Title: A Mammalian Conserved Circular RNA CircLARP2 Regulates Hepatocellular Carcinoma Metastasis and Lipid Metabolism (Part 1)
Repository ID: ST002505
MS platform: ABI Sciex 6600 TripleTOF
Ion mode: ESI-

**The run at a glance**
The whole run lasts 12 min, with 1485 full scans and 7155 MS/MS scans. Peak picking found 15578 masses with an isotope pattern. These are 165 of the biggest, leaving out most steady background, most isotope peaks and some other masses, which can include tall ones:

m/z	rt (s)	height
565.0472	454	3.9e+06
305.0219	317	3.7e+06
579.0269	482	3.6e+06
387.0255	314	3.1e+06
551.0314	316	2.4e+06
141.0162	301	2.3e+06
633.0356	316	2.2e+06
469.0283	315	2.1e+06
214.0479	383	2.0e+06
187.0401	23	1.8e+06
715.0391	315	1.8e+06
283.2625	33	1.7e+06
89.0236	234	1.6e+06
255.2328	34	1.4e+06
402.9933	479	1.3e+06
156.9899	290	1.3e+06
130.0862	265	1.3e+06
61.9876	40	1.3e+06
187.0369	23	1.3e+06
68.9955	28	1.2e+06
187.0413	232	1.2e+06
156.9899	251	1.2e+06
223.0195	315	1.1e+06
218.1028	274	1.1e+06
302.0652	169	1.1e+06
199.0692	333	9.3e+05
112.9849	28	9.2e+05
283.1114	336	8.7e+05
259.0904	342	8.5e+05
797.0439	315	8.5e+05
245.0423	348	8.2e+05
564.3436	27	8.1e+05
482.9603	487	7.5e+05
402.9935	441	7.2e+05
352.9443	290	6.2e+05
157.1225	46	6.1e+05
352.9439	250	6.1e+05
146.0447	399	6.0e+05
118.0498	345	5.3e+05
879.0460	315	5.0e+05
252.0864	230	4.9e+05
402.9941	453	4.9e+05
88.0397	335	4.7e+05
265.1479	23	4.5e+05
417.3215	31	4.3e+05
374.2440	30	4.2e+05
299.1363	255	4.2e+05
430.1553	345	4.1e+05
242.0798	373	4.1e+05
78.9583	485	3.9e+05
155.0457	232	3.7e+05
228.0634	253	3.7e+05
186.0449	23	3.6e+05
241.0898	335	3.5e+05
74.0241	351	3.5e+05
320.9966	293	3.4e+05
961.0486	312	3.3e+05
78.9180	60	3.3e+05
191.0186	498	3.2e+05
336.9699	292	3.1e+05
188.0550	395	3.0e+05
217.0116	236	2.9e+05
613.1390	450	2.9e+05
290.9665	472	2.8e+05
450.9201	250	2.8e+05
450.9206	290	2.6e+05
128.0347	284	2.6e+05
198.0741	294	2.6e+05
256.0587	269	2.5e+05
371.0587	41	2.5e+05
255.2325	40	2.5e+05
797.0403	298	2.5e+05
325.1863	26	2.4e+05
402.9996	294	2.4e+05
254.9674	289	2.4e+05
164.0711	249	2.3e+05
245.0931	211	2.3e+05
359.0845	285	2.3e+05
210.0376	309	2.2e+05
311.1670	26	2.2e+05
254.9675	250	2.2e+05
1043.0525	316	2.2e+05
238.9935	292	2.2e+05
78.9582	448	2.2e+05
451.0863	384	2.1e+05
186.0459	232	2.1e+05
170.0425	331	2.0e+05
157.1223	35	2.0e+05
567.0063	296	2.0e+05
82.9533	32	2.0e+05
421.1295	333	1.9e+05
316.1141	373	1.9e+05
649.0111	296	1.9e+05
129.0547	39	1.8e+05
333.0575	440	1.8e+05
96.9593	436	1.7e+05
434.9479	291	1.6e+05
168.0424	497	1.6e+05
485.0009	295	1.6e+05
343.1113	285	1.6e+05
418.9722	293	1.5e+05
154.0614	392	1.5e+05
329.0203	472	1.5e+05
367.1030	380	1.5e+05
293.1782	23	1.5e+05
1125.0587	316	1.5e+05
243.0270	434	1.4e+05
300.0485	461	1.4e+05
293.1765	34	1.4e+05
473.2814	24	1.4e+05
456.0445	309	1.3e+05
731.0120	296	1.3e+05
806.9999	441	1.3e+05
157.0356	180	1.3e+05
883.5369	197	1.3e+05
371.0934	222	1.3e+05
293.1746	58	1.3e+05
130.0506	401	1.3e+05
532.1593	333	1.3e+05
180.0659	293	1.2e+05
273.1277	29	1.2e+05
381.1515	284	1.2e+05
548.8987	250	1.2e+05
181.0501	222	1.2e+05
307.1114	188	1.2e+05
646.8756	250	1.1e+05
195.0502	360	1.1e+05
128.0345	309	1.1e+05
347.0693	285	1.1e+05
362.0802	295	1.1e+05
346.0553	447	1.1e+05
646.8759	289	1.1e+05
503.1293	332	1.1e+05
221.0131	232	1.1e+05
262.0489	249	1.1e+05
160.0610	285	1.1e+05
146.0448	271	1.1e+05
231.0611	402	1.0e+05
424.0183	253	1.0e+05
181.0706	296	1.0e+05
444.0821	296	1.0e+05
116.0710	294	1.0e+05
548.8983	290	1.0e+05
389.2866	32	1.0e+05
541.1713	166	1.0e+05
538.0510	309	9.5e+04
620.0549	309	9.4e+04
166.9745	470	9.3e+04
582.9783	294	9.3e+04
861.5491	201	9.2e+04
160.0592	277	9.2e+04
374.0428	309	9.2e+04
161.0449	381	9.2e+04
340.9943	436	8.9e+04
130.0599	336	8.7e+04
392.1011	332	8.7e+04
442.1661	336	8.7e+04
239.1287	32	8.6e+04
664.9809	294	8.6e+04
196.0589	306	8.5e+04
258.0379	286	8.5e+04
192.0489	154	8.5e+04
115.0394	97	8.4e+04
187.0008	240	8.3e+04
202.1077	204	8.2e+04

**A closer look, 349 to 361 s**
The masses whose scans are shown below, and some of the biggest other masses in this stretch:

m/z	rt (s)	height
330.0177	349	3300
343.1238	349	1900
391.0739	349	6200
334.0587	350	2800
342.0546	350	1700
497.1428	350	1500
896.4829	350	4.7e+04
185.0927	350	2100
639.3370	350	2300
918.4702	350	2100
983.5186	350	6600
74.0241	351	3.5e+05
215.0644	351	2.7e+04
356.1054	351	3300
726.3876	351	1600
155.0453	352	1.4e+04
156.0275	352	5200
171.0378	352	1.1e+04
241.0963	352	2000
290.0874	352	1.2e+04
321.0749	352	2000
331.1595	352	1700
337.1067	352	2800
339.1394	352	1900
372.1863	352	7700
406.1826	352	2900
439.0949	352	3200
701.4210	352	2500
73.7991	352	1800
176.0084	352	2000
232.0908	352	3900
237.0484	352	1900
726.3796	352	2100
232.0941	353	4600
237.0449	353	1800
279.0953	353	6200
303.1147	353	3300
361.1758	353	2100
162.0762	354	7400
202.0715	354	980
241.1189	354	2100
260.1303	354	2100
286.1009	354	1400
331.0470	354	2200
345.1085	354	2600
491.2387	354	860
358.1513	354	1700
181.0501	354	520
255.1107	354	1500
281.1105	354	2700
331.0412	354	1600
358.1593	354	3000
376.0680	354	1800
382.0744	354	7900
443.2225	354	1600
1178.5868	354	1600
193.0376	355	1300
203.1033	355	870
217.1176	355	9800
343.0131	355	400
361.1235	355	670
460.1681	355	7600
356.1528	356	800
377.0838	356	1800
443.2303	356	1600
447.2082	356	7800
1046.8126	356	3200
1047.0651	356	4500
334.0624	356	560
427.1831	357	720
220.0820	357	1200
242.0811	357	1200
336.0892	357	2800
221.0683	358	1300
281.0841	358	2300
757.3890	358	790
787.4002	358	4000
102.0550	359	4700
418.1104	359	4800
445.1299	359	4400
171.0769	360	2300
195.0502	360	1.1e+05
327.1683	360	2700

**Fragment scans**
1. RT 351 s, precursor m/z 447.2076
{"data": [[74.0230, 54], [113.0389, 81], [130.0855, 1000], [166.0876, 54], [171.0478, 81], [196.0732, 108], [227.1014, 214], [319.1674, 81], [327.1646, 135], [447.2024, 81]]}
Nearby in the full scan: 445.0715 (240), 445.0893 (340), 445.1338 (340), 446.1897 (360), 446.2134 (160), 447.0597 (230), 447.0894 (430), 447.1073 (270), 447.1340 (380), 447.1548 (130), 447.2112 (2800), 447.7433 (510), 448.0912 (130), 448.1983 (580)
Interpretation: C18H31N4O9-; most likely C18H32N4O9 as [M-H]-. No structure assigned.
Possible structures for C18H32N4O9 [M-H]- (probability): CC(=O)NC1C(NC(=O)CC(N)C(=O)NC(CC(C)C)C(=O)O)OC(CO)C(O)C1O (in silico) 0.09; CCC(C)C(NC(=O)C(N)CC(=O)NC1OC(CO)C(O)C(O)C1NC(C)=O)C(=O)O (in silico) 0.04; other 0.87
Annotated peaks: 319.1674 C17H23N2O4-; 196.0732 C8H10N3O3-; 166.0876 C9H12NO2-; 113.0389 C9H5-

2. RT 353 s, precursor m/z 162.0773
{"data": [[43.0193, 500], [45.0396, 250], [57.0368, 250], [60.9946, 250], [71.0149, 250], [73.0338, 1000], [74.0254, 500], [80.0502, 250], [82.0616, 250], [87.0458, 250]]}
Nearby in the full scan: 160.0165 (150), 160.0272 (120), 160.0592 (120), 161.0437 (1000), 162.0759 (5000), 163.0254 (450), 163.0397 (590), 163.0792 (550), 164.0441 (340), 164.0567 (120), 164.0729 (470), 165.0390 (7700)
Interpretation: C6H12NO4-; most likely C6H13NO4 as [M-H]-. No structure assigned.

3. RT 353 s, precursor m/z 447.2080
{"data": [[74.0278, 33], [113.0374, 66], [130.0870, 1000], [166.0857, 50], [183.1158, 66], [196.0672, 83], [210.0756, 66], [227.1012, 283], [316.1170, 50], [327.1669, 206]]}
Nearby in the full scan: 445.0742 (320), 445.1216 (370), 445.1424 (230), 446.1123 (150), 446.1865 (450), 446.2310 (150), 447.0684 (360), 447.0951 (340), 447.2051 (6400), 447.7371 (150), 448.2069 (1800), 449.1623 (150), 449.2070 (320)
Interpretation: C18H31N4O9-; most likely C18H32N4O9 as [M-H]-. No structure assigned.
Possible structures for C18H32N4O9 [M-H]- (probability): CC(=O)NC1C(NC(=O)CC(N)C(=O)NC(CC(C)C)C(=O)O)OC(CO)C(O)C1O (in silico) 0.09; CCC(C)C(NC(=O)C(N)CC(=O)NC1OC(CO)C(O)C(O)C1NC(C)=O)C(=O)O (in silico) 0.04; other 0.87
Annotated peaks: 130.0870 C6H12NO2-

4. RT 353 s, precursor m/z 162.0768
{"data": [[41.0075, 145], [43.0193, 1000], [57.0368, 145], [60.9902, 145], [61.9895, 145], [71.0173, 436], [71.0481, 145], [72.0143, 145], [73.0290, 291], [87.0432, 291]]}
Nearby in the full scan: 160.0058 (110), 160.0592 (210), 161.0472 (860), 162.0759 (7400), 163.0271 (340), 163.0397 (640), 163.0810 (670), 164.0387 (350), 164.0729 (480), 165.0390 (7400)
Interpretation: Best ion formula, uncertain: C6H12NO4-. Much of the strong signal is not assigned to this ion.

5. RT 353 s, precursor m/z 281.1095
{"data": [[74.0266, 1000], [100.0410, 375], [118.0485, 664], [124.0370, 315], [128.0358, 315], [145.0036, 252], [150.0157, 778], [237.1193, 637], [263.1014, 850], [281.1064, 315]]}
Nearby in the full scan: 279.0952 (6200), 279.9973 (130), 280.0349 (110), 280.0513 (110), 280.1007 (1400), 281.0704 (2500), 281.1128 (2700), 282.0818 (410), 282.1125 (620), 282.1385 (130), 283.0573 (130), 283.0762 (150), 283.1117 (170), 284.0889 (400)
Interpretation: Mass differences fit CO2 to 237.1193. By mass alone: 100.0410 C4H6NO2-.

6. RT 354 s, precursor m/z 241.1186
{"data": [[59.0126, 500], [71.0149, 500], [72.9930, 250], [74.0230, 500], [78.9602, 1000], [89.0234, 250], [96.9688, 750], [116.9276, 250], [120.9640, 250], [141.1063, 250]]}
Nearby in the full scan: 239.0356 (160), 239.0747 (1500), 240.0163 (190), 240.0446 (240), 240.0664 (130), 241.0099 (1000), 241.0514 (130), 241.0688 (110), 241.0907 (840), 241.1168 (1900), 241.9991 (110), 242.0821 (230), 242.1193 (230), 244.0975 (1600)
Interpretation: By mass alone: 89.0234 C3H5O3-, 72.9930 C2HO3-. Often a marker: 89.0234 (lactate); isomers are possible. The spectrum may be mixed.

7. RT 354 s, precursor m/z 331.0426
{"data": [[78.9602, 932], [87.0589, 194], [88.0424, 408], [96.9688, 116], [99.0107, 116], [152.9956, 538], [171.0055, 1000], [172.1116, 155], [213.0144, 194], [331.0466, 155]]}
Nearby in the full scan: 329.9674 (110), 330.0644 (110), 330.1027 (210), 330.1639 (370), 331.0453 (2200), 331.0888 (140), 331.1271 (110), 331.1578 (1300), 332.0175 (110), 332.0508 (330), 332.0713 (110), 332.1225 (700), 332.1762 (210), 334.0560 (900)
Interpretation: C9H16O11P-; most likely C9H17O11P as [M-H]-. No structure assigned.

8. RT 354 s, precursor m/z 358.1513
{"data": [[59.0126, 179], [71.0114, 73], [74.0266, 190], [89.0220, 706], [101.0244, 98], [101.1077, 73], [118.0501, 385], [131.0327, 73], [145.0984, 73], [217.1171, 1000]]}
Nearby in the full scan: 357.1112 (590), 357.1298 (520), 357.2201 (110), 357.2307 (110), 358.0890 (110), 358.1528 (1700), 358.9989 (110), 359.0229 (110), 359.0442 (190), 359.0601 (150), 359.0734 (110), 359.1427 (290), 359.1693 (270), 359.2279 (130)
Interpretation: By mass alone: 118.0501 C4H8NO3-, 101.1077 C5H13N2-, 101.0244 C4H5O3-. Formula candidates: C17H20N5O4-, score 0.30.

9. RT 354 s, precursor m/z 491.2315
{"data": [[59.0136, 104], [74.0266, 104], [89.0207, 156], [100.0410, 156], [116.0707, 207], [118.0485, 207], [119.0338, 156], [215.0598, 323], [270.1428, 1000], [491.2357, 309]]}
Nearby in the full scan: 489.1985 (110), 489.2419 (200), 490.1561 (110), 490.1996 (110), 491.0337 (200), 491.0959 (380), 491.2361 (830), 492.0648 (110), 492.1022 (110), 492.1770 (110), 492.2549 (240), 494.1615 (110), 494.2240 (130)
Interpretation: By mass alone: 116.0707 C5H10NO2-, 100.0410 C4H6NO2-, 59.0136 C2H3O2-.

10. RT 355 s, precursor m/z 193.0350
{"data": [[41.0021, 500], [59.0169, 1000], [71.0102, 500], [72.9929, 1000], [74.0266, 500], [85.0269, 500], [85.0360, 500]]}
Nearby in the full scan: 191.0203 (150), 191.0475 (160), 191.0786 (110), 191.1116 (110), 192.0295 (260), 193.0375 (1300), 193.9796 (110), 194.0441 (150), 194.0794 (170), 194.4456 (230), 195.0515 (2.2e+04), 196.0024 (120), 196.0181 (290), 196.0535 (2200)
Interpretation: Composition C6H9O7-; not identified further. Much of the strong signal is not assigned to this ion.

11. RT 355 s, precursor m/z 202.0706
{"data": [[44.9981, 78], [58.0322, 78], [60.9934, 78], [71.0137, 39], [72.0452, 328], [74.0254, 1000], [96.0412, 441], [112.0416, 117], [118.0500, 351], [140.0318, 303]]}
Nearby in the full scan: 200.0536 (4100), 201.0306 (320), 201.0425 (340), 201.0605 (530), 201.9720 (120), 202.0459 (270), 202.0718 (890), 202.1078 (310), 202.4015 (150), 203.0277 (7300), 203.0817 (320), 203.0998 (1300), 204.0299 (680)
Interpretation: C8H12NO5-; most likely C8H13NO5 as [M-H]-. No structure assigned. Class: Carboxylic acids and derivatives.
Possible structures for C8H13NO5 [M-H]- (probability): 3-hydroxy-2-(3-oxobutanoylamino)butanoic acid, CC(=O)CC(=O)NC(C(=O)O)C(C)O 0.39; CC(O)C(NC(=O)CCC=O)C(=O)O (in silico) 0.07; other 0.54
Annotated peaks: 118.0500 C4H8NO3- loss of C4H4O2; 74.0254 C2H4NO2-; 72.0452 C3H6NO-; 60.9934 CHO3-; 44.9981 CHO2-

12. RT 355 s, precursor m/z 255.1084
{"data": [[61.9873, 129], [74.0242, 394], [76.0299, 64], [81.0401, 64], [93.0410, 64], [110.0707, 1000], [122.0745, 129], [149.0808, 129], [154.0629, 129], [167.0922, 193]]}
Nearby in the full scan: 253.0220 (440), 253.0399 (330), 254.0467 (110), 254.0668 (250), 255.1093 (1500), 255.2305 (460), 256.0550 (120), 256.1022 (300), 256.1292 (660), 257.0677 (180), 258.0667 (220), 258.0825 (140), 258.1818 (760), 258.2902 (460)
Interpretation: Composition C10H15N4O4-; not identified further.

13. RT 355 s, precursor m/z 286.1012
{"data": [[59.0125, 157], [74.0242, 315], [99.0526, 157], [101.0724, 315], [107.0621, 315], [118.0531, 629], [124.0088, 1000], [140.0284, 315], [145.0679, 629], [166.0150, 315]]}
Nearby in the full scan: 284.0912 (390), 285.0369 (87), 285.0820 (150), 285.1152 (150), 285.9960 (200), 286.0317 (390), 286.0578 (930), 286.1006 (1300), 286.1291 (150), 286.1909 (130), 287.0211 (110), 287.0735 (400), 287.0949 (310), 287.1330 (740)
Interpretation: Formula candidates: C15H16N3OS-, score 0.84. If right, neutral C15H17N3OS, [M-H]-. Under C15H16N3OS-: fragments: 140.0284 C5H6N3S-, 107.0621 C6H7N2-, 101.0724 C4H9N2O-. The spectrum may be mixed.

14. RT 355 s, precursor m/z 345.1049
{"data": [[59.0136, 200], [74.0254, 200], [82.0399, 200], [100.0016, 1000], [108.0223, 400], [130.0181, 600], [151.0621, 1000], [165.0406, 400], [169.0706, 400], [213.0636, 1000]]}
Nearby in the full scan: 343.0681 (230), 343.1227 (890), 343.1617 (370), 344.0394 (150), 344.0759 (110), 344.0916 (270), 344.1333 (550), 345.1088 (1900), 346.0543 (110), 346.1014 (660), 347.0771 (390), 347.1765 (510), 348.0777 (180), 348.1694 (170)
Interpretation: Mass differences fit C5H8O4 to 213.0636, C6H12O6 to 165.0406. By mass alone: 82.0399 C3H4N3-, 74.0254 C2H4NO2-, 59.0136 C2H3O2-. Often a marker: 74.0254 (glycinate); isomers are possible.

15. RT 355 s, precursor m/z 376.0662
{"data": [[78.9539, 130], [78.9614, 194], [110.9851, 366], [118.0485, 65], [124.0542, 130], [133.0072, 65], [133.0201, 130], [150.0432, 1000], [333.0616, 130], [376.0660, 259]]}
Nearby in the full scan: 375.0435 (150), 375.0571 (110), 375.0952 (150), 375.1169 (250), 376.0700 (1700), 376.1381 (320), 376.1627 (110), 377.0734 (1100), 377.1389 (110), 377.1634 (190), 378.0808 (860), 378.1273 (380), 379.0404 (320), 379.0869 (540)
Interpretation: C11H15N5O8P-; most likely C11H16N5O8P as [M-H]-. No structure assigned.
Possible structures for C11H16N5O8P [M-H]- (probability): COP(=O)(O)OCC1OC(n2cnc3c(=O)[nH]c(N)nc32)C(O)C1O 0.25; COP(=O)(O)OC1C(CO)OC(n2cnc3c(=O)[nH]c(N)nc32)C1O 0.06; other 0.69
Annotated peaks: 376.0660 precursor; 333.0616 C10H14N4O7P- loss of HNCO; 110.9851 CH4O4P-

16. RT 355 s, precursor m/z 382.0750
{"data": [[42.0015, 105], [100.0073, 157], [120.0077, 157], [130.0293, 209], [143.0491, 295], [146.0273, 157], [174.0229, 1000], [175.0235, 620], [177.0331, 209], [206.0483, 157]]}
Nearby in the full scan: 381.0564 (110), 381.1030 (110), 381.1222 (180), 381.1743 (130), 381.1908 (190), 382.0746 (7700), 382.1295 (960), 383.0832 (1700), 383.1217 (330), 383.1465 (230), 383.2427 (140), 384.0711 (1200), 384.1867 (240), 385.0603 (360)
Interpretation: Formula candidates: C12H20N3O7S2-, score 0.09.

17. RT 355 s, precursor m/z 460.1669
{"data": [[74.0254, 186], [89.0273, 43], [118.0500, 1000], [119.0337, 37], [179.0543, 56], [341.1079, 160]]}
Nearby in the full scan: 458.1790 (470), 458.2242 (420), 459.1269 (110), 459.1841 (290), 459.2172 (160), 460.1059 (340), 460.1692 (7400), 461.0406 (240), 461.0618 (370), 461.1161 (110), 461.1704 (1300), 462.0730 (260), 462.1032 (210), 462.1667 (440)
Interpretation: Best ion formula, uncertain: C16H30NO14-.
Annotated peaks: 341.1079 C12H21O11-; 118.0500 C4H8NO3-; 74.0254 C2H4NO2-

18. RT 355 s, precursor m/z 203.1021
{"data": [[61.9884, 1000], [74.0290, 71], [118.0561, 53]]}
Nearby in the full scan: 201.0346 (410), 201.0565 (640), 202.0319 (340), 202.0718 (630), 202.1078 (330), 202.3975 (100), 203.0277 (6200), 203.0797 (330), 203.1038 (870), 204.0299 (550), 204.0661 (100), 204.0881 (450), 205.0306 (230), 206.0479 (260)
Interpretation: Composition C8H15N2O4-; not identified further. Class: Carboxylic acids and derivatives.

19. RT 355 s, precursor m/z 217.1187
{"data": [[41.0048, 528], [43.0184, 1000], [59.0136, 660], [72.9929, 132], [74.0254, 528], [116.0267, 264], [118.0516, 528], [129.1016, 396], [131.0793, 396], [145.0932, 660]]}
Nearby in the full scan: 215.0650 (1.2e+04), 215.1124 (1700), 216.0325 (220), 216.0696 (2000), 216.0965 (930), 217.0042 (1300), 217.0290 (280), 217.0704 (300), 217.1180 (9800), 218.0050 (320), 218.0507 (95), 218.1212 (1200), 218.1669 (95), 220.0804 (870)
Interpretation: Best ion formula, uncertain: C9H17N2O4-.

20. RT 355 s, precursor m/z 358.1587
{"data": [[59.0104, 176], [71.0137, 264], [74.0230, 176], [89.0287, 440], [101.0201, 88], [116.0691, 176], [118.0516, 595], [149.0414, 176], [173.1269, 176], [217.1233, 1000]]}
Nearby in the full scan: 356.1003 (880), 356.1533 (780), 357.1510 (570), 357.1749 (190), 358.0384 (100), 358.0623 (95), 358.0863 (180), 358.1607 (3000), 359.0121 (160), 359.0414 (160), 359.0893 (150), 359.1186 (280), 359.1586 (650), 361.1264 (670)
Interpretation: By mass alone: 118.0516 C4H8NO3-, 71.0137 C3H3O2-.

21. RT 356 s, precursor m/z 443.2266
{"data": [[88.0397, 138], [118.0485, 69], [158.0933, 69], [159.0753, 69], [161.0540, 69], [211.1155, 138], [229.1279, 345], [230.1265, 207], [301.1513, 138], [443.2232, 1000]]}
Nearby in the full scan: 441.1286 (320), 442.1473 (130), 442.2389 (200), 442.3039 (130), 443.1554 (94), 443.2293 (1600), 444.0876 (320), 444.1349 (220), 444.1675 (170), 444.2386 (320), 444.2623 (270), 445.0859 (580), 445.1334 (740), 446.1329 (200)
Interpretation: Best ion formula, uncertain: C18H31N6O7-.
Annotated peaks: 443.2232 precursor; 301.1513 C12H21N4O5-; 158.0933 C6H12N3O2-; 88.0397 C3H6NO2-

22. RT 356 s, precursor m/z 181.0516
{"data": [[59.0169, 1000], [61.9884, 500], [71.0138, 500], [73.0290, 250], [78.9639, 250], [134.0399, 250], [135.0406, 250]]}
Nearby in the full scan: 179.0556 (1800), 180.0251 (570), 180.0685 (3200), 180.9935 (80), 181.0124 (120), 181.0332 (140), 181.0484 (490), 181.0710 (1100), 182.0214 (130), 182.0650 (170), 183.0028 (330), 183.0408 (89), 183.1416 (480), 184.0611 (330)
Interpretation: By mass alone: 73.0290 C3H5O2-, 71.0138 C3H3O2-.

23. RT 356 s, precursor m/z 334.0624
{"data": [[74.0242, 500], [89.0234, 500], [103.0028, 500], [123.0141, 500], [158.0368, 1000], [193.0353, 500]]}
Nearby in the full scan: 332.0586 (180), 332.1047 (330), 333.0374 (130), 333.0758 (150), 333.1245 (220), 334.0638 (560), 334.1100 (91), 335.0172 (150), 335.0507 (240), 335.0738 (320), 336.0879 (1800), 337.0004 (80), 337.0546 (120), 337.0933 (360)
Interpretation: Best ion formula, uncertain: C9H18O11P-. What was isolated is the M+1 isotope of that ion.

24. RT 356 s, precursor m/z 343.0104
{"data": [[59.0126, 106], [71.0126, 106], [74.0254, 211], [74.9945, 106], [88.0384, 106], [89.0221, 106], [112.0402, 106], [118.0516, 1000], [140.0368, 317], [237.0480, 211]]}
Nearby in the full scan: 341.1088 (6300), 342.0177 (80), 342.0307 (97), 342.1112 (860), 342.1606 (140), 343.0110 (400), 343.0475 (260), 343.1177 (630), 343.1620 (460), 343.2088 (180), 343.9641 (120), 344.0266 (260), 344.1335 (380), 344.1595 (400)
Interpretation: By mass alone: 118.0516 C4H8NO3-, 112.0402 C5H6NO2-, 74.0254 C2H4NO2-, 71.0126 C3H3O2-. Often a marker: 74.0254 (glycinate); isomers are possible. The spectrum may be mixed.

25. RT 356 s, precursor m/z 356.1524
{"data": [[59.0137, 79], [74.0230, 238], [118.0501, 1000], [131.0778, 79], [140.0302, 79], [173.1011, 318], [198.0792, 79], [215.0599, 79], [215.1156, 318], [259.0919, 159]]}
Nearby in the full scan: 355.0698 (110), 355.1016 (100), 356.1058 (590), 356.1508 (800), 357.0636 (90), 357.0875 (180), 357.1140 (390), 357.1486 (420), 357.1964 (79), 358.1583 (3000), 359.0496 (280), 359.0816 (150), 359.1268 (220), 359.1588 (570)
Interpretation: By mass alone: 118.0501 C4H8NO3-, 59.0137 C2H3O2-. The spectrum may be mixed.

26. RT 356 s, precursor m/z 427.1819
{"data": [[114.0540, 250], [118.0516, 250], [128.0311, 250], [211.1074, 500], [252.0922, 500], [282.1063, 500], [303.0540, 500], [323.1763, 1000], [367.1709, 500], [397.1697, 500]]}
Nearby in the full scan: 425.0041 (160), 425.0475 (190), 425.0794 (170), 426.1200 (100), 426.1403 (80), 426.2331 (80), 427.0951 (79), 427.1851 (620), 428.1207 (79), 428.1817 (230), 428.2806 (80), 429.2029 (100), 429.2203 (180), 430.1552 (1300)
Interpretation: Mass differences fit CH2O to 397.1697. By mass alone: 118.0516 C4H8NO3-.

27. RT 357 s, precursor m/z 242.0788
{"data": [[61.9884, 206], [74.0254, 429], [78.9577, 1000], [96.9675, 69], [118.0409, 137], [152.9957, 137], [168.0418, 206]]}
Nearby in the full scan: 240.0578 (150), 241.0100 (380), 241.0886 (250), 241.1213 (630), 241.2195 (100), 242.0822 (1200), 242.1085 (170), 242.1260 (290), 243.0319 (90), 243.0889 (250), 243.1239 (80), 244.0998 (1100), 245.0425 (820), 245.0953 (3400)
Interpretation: Composition C7H17NO6P-; not identified further.

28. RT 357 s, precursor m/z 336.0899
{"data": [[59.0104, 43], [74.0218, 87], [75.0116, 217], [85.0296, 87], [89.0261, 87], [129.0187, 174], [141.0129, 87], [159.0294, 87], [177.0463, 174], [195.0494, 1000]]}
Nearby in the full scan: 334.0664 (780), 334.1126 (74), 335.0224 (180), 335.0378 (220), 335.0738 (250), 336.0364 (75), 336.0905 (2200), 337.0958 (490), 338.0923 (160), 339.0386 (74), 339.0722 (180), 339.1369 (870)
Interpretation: Best ion formula, uncertain: C10H17F3NO8-. This ion alone may not settle the call.
Annotated peaks: 195.0494 C6H11O7-; 159.0294 C6H7O5-; 129.0187 C5H5O4-; 85.0296 C4H5O2-

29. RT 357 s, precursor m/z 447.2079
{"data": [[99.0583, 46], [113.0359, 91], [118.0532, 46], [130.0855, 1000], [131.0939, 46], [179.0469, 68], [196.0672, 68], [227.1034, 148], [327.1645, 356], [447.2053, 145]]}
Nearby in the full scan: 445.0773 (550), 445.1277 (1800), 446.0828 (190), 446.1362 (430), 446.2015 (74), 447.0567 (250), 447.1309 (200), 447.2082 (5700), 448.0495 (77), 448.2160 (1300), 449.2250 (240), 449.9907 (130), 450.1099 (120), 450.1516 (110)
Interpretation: C18H31N4O9-; most likely C18H32N4O9 as [M-H]-. No structure assigned.
Possible structures for C18H32N4O9 [M-H]- (probability): CC(=O)NC1C(NC(=O)CC(N)C(=O)NC(CC(C)C)C(=O)O)OC(CO)C(O)C1O (in silico) 0.09; CCC(C)C(NC(=O)C(N)CC(=O)NC1OC(CO)C(O)C(O)C1NC(C)=O)C(=O)O (in silico) 0.04; other 0.87
Annotated peaks: 447.2053 precursor; 227.1034 C10H15N2O4-; 179.0469 C8H7N2O3-; 131.0939 C4H11N4O-; 113.0359 C4H5N2O2-

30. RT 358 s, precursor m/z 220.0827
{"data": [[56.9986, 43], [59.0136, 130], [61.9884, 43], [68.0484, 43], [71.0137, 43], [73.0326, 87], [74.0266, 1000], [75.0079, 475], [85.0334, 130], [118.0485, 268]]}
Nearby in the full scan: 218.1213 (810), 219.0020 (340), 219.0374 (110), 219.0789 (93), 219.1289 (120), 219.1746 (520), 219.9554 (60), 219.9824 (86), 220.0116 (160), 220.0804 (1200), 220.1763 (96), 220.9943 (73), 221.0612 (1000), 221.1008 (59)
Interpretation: C8H14NO6-; most likely C8H15NO6 as [M-H]-. No structure assigned. Much of the strong signal is not assigned to this ion.

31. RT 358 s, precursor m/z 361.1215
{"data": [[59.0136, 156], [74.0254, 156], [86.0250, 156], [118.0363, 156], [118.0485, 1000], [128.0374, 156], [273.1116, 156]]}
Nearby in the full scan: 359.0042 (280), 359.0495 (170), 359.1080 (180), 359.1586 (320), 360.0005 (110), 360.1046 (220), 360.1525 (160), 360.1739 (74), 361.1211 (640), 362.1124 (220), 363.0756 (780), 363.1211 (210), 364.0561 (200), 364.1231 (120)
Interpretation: Best ion formula, uncertain: C18H21N2O4S-. Much of the strong signal is not assigned to this ion.

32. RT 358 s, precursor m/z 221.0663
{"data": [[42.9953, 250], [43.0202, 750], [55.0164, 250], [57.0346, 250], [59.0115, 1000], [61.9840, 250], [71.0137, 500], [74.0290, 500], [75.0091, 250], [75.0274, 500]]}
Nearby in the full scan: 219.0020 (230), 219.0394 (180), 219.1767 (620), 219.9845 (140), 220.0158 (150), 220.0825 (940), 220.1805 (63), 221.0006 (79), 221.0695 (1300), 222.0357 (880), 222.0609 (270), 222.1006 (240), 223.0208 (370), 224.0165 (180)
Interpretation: C8H13O7-; most likely C8H14O7 as [M-H]-. No structure assigned. Much of the strong signal is not assigned to this ion.

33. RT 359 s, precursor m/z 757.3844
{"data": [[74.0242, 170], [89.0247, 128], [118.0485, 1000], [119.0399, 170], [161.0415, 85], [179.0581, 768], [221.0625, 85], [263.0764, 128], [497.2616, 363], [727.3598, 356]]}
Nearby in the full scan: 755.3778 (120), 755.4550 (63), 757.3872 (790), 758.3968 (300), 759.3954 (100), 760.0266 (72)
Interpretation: By mass alone: 89.0247 C3H5O3-, 74.0242 C2H4NO2-. Often a marker: 74.0242 (glycinate); isomers are possible.

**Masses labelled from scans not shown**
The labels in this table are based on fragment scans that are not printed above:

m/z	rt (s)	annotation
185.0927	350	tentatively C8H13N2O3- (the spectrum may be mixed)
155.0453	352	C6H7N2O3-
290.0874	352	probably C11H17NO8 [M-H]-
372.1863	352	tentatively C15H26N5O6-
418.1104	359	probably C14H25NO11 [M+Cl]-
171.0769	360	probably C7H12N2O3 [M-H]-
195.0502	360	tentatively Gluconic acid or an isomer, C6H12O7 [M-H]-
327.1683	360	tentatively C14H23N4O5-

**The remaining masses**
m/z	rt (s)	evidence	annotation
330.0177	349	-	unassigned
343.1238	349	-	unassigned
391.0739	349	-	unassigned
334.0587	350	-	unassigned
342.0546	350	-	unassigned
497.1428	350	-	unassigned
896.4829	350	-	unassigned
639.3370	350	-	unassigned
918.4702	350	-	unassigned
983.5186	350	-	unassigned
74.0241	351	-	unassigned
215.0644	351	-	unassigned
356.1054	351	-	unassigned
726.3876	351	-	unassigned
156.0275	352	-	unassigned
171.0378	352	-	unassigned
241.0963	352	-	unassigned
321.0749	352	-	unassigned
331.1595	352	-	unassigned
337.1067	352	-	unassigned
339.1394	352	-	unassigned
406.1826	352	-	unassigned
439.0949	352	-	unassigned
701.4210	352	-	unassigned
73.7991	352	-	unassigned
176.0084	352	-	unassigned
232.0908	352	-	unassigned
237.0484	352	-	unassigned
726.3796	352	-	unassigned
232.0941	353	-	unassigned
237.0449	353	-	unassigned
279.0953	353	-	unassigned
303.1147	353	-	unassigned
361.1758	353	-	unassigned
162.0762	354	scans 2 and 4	probably C6H13NO4 [M-H]-
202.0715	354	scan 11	probably C8H13NO5 [M-H]-
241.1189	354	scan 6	unassigned
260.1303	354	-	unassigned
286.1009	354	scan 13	unassigned
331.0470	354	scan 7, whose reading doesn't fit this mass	unassigned
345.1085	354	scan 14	unassigned
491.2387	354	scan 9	unassigned
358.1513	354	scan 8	unassigned
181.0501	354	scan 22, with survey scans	probably an isotope peak of 179.0551
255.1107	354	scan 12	probably C10H15N4O4-
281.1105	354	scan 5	unassigned
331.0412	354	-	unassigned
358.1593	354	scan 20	unassigned
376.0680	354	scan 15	probably C11H16N5O8P [M-H]-
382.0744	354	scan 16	unassigned
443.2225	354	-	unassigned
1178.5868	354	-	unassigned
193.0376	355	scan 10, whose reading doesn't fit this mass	unassigned
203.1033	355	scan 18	C8H15N2O4-
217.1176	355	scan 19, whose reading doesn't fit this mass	unassigned
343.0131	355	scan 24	unassigned
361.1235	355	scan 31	tentatively C18H21N2O4S- (the spectrum may be mixed)
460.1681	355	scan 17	tentatively C16H30NO14-
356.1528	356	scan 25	unassigned
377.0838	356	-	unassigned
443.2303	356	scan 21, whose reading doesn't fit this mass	unassigned
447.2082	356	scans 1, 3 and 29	probably C18H32N4O9 [M-H]-
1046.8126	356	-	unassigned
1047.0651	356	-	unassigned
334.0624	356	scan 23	perhaps an isotope peak of C9H18O11P-
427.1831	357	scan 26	unassigned
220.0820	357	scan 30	probably C8H15NO6 [M-H]- (the spectrum may be mixed)
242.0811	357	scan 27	probably C7H17NO6P-
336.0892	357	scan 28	tentatively C10H17F3NO8-
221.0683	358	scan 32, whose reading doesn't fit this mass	unassigned
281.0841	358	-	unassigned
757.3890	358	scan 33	unassigned
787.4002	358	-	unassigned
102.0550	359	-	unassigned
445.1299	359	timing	probably [M+NO3]- of the molecule that gives 418.1104 (C14H25NO11)

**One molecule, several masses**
- At 359 s, 2 masses probably come from one molecule, C14H25NO11: 418.1104 [M+Cl]- and 445.1299 [M+NO3]-.